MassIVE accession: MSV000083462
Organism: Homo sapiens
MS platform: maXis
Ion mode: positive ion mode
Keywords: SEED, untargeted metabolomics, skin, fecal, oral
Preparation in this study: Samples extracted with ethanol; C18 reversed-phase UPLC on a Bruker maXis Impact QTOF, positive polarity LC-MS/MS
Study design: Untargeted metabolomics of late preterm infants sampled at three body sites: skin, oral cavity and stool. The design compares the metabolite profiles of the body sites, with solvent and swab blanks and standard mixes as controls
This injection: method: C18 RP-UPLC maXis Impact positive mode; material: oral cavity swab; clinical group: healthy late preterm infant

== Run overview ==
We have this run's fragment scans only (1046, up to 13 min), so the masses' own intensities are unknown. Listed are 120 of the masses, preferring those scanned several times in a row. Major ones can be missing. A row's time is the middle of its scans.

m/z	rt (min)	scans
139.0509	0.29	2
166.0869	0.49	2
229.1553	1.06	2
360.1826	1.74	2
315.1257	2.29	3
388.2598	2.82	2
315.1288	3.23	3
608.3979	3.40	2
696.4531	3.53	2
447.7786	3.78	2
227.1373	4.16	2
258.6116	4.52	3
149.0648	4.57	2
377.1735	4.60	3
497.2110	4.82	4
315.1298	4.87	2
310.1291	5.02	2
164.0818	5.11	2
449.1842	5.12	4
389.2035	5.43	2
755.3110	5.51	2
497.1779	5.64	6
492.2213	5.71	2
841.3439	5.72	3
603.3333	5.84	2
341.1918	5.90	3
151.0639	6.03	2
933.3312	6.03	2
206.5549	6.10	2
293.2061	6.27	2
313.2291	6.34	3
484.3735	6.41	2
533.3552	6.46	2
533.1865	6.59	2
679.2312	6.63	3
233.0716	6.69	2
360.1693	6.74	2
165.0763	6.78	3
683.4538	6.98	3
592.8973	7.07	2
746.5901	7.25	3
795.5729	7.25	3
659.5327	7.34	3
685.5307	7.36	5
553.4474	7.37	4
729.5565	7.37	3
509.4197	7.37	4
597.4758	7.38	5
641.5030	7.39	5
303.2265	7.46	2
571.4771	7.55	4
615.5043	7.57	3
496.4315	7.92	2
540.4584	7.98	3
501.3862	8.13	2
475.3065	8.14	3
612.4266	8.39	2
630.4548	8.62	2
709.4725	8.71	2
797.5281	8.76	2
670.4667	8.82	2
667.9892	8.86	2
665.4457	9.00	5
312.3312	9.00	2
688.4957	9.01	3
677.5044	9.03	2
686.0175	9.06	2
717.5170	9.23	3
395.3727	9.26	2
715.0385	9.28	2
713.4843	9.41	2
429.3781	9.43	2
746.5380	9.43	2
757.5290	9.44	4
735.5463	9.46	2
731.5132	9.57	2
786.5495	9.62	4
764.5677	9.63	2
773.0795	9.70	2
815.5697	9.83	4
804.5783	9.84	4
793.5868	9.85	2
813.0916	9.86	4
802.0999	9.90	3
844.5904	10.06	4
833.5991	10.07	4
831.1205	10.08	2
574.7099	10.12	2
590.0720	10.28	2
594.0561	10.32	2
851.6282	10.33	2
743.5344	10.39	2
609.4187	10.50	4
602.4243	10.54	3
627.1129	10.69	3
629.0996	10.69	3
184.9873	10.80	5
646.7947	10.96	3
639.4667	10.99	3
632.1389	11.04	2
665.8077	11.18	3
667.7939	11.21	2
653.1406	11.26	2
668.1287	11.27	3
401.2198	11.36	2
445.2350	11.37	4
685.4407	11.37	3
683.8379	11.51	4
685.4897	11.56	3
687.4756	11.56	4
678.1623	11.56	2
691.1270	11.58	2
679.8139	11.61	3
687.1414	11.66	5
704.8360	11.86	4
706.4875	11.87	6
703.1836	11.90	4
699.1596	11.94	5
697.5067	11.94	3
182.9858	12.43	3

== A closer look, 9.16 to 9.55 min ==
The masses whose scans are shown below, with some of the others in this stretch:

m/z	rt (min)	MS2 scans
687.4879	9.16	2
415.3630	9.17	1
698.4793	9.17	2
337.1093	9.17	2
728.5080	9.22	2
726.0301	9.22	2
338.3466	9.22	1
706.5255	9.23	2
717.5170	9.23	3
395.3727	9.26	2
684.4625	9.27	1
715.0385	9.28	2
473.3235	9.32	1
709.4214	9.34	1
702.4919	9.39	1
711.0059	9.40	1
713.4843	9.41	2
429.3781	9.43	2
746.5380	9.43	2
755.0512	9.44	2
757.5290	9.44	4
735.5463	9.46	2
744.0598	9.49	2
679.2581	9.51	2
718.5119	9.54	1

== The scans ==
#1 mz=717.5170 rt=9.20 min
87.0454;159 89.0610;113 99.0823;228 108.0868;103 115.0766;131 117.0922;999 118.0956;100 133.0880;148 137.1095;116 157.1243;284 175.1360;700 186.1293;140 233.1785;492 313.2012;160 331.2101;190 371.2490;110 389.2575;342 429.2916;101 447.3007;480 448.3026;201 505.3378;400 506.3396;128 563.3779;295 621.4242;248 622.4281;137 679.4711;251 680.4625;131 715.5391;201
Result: Small ions: 157.1243 C9H17O2+, 137.1095 C8H13N2+, 99.0823 C6H11O+, 89.0610 C4H9O2+, 87.0454 C4H7O2+.

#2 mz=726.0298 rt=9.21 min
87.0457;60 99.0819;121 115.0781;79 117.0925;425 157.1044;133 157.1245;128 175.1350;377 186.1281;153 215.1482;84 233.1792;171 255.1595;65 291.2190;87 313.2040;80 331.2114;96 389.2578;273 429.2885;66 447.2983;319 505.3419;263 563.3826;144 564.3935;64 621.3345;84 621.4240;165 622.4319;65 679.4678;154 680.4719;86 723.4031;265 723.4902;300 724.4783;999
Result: Small ions: 157.1245 C9H17O2+, 87.0457 C4H7O2+.

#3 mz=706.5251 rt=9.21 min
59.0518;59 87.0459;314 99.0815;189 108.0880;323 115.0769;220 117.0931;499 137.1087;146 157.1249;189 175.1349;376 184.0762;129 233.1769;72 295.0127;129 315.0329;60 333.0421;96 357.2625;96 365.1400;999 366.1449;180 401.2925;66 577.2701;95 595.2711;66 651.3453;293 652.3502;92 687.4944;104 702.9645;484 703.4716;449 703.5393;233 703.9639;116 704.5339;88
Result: Small ions: 137.1087 C8H13N2+, 117.0931 C6H13O2+, 87.0459 C4H7O2+.

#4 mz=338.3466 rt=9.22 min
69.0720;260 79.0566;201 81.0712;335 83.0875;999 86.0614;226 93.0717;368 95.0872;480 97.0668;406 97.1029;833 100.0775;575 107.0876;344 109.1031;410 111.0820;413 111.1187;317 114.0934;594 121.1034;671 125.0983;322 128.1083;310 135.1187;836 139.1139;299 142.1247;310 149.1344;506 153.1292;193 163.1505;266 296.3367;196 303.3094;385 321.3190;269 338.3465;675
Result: A weak lead: FA 22:1 amide, C22H43NO, [M+H]+. (p = 0.98).
Peak formulas, by exact mass: m/z 81.0712 C6H9+ | m/z 83.0875 C6H11+ | m/z 86.0614 C4H8NO+ | m/z 93.0717 C7H9+ | m/z 95.0872 C7H11+ | m/z 97.0668 C6H9O+ | m/z 97.1029 C7H13+ | m/z 100.0775 C5H10NO+ | m/z 107.0876 C8H11+ | m/z 109.1031 C8H13+ | m/z 111.0820 C7H11O+ | m/z 111.1187 C8H15+ | m/z 114.0934 C6H12NO+ | m/z 128.1083 C7H14NO+ | m/z 135.1187 C10H15+ | m/z 139.1139 C9H15O+ | m/z 142.1247 C8H16NO+ | m/z 149.1344 C11H17+ | m/z 153.1292 C10H17O+ | m/z 321.3190 C22H41O+ (NH3 lost)

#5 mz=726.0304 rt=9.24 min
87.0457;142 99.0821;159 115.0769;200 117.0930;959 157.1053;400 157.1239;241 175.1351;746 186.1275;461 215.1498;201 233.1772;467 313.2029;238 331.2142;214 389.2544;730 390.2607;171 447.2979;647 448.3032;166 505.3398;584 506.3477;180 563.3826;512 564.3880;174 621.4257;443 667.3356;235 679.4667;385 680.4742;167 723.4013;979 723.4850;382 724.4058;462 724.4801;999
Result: Small ions: 117.0930 C6H13O2+, 87.0457 C4H7O2+.

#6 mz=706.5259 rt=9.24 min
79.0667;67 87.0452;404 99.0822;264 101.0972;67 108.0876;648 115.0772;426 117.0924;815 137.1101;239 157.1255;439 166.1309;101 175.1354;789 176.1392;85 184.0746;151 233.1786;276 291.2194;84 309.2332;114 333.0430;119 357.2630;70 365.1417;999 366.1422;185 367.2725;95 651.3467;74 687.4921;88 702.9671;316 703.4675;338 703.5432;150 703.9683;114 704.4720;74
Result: Small ions: 115.0772 C6H11O2+, 87.0452 C4H7O2+.

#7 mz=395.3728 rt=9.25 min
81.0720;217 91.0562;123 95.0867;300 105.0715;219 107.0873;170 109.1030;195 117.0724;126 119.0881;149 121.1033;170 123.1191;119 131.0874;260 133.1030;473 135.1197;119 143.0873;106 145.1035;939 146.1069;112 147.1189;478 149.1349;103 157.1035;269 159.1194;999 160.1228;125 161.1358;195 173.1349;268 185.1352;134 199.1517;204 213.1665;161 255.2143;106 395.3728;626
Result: Ion formula probably C29H47+. This scan alone may not settle the call. Some main peaks are unassigned, so the spectrum may be mixed.

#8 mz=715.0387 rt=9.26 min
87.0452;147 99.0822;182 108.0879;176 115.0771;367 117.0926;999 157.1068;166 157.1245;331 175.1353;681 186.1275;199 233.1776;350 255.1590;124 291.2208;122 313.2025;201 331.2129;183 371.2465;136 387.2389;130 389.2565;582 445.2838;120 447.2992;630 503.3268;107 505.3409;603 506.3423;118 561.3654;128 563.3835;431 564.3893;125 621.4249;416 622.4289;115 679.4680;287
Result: Small ions: 157.1245 C9H17O2+, 115.0771 C6H11O2+, 99.0822 C6H11O+, 87.0452 C4H7O2+.

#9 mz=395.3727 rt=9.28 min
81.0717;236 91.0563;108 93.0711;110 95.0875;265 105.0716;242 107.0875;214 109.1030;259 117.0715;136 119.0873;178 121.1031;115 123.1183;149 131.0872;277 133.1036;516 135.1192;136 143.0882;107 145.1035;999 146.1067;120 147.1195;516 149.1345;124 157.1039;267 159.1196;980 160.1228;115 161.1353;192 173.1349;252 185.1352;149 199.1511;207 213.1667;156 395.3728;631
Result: Ion formula probably C29H47+. This scan alone may not settle the call. Some main peaks are unassigned, so the spectrum may be mixed.

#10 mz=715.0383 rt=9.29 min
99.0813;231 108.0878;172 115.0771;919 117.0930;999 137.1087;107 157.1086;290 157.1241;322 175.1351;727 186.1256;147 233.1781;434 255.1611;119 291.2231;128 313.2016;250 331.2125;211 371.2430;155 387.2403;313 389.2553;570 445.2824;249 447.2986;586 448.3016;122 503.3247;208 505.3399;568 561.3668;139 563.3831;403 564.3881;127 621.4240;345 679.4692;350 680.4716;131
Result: Small ions: 137.1087 C8H13N2+, 117.0930 C6H13O2+.

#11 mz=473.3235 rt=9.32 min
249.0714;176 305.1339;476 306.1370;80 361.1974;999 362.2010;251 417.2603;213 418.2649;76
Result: Ion formula probably C29H46O3P+. This scan alone may not settle the call. (p = 0.76).
Peak formulas, by exact mass: m/z 305.1339 C17H22O3P+ | m/z 361.1974 C21H30O3P+ | m/z 417.2603 C25H38O3P+ (C4H8 lost)
Possible structures for C29H45O3P [M+H]+ (probability): CC(C)(C)c1ccc(OP(C)(=O)Oc2ccc(C(C)(C)C)cc2C(C)(C)C)c(C(C)(C)C)c1 (18%) | bis(2,4-ditert-butylphenyl) methyl phosphite, COP(Oc1ccc(C(C)(C)C)cc1C(C)(C)C)Oc1ccc(C(C)(C)C)cc1C(C)(C)C (10%) | Cc1cc(C(C)(C)C)c(OP(O)Oc2ccc(C(C)(C)C)cc2C(C)(C)C)c(C(C)(C)C)c1 (8%) | none of these (64%)

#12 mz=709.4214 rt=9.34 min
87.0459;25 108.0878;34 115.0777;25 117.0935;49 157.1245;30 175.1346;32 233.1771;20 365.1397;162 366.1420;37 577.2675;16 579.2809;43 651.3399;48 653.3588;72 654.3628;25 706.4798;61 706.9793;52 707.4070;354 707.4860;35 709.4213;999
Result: Neutral losses: C4H8 to 653.3588. Small ions: 157.1245 C9H17O2+, 87.0459 C4H7O2+.

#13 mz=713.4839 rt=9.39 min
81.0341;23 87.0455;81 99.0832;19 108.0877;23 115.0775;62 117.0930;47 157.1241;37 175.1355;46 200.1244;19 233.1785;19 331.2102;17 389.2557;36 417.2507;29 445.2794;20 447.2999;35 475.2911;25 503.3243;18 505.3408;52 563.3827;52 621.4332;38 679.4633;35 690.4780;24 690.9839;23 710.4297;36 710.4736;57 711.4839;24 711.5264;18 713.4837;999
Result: Small ions: 117.0930 C6H13O2+, 115.0775 C6H11O2+, 87.0455 C4H7O2+.

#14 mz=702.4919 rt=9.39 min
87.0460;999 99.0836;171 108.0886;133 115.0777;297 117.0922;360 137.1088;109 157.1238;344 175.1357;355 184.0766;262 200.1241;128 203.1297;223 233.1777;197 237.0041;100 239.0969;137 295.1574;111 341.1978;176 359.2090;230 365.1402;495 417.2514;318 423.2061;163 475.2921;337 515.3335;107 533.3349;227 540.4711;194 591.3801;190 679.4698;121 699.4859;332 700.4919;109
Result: Ranked ion formulas (unconfirmed): C41H68NO8+ 0.11. Small ions: 137.1088 C8H13N2+, 87.0460 C4H7O2+.

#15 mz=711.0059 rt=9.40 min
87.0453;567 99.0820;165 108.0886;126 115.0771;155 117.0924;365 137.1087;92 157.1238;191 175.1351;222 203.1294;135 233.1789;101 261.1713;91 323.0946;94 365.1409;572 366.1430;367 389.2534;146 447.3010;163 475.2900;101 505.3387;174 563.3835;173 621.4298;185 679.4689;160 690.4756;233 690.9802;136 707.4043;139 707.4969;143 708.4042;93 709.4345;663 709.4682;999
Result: Small ions: 137.1087 C8H13N2+, 115.0771 C6H11O2+, 87.0453 C4H7O2+.

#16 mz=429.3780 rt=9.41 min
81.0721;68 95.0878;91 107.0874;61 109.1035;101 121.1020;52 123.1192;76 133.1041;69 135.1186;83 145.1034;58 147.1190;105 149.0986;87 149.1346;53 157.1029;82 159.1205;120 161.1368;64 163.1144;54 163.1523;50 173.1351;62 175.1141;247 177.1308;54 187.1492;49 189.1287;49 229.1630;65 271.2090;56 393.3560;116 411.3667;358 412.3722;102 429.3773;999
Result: Composition C29H49O2+; not identified further. This scan alone may not settle the call.

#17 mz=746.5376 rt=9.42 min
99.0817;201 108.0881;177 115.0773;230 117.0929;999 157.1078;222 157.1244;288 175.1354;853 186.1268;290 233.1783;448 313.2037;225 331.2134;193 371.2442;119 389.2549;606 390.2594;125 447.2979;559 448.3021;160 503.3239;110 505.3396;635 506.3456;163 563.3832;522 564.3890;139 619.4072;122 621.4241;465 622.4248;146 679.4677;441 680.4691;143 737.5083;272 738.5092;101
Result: Small ions: 157.1244 C9H17O2+, 117.0929 C6H13O2+, 115.0773 C6H11O2+.

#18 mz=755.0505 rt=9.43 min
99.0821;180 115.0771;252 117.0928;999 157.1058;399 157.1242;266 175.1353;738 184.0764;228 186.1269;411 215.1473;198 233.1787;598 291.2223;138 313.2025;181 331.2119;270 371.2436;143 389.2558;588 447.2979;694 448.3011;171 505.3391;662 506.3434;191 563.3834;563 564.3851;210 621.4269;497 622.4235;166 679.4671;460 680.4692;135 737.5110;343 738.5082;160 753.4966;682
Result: Small ions: 157.1242 C9H17O2+, 117.0928 C6H13O2+.

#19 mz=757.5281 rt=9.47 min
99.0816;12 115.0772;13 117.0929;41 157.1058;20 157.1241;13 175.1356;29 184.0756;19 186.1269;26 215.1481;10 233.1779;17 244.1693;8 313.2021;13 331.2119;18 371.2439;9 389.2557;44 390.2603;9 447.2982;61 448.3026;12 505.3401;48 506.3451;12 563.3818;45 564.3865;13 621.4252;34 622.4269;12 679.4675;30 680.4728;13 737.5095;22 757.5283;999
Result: Ion formula probably C42H75N2NaO6P+. Another ion of the same compound would help confirm this. (p = 0.85).
Peak formulas, by exact mass: m/z 99.0816 C6H11O+ | m/z 115.0772 C6H11O2+ | m/z 117.0929 C6H13O2+ | m/z 157.1241 C9H17O2+ | m/z 757.5283 precursor

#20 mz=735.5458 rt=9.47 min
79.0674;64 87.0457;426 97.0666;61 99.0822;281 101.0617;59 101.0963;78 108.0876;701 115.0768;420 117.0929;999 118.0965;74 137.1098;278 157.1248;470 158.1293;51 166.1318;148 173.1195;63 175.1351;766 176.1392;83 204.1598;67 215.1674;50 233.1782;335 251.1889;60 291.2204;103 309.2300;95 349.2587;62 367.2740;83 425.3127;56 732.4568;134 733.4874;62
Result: Ion formula probably C42H76N2O6P+. This scan alone may not settle the call. (p = 0.85).
Peak formulas, by exact mass: m/z 87.0457 C4H7O2+ | m/z 97.0666 C6H9O+ | m/z 99.0822 C6H11O+ | m/z 101.0617 C5H9O2+ | m/z 101.0963 C6H13O+ | m/z 115.0768 C6H11O2+ | m/z 117.0929 C6H13O2+ | m/z 204.1598 C10H22NO3+

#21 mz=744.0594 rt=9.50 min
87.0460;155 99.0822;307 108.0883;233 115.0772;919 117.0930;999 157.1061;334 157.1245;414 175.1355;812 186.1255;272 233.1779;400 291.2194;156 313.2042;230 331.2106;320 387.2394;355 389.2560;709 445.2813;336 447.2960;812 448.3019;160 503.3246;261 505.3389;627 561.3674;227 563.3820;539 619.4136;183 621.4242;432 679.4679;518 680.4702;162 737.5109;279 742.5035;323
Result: Small ions: 157.1245 C9H17O2+, 117.0930 C6H13O2+, 115.0772 C6H11O2+, 99.0822 C6H11O+, 87.0460 C4H7O2+.

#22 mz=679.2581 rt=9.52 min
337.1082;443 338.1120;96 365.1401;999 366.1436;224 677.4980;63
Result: Ranked ion formulas (unconfirmed): C33H43O15+ 0.37.

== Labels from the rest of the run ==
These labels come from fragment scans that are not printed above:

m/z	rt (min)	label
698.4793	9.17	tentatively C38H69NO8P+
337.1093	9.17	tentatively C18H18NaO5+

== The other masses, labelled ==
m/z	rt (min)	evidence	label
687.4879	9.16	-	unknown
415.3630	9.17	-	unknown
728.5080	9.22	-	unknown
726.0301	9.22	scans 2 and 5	unknown
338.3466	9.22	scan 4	tentatively FA 22:1 amide, C22H43NO [M+H]+, usually a lab contaminant
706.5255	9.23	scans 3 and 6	unknown
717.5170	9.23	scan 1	unknown
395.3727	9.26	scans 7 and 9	tentatively C29H47+ (the spectrum may be mixed)
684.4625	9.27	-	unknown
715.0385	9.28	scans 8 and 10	unknown
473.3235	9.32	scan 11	tentatively C29H46O3P+
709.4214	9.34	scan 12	unknown
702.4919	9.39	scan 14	unknown
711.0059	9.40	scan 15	unknown
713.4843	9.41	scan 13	unknown
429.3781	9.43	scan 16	probably C29H49O2+
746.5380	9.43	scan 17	unknown
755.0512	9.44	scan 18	unknown
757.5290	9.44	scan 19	tentatively C42H75N2NaO6P+
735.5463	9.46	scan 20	tentatively C42H76N2O6P+
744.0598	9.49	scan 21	unknown
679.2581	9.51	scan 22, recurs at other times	unknown (perhaps background, or a peak's tail)
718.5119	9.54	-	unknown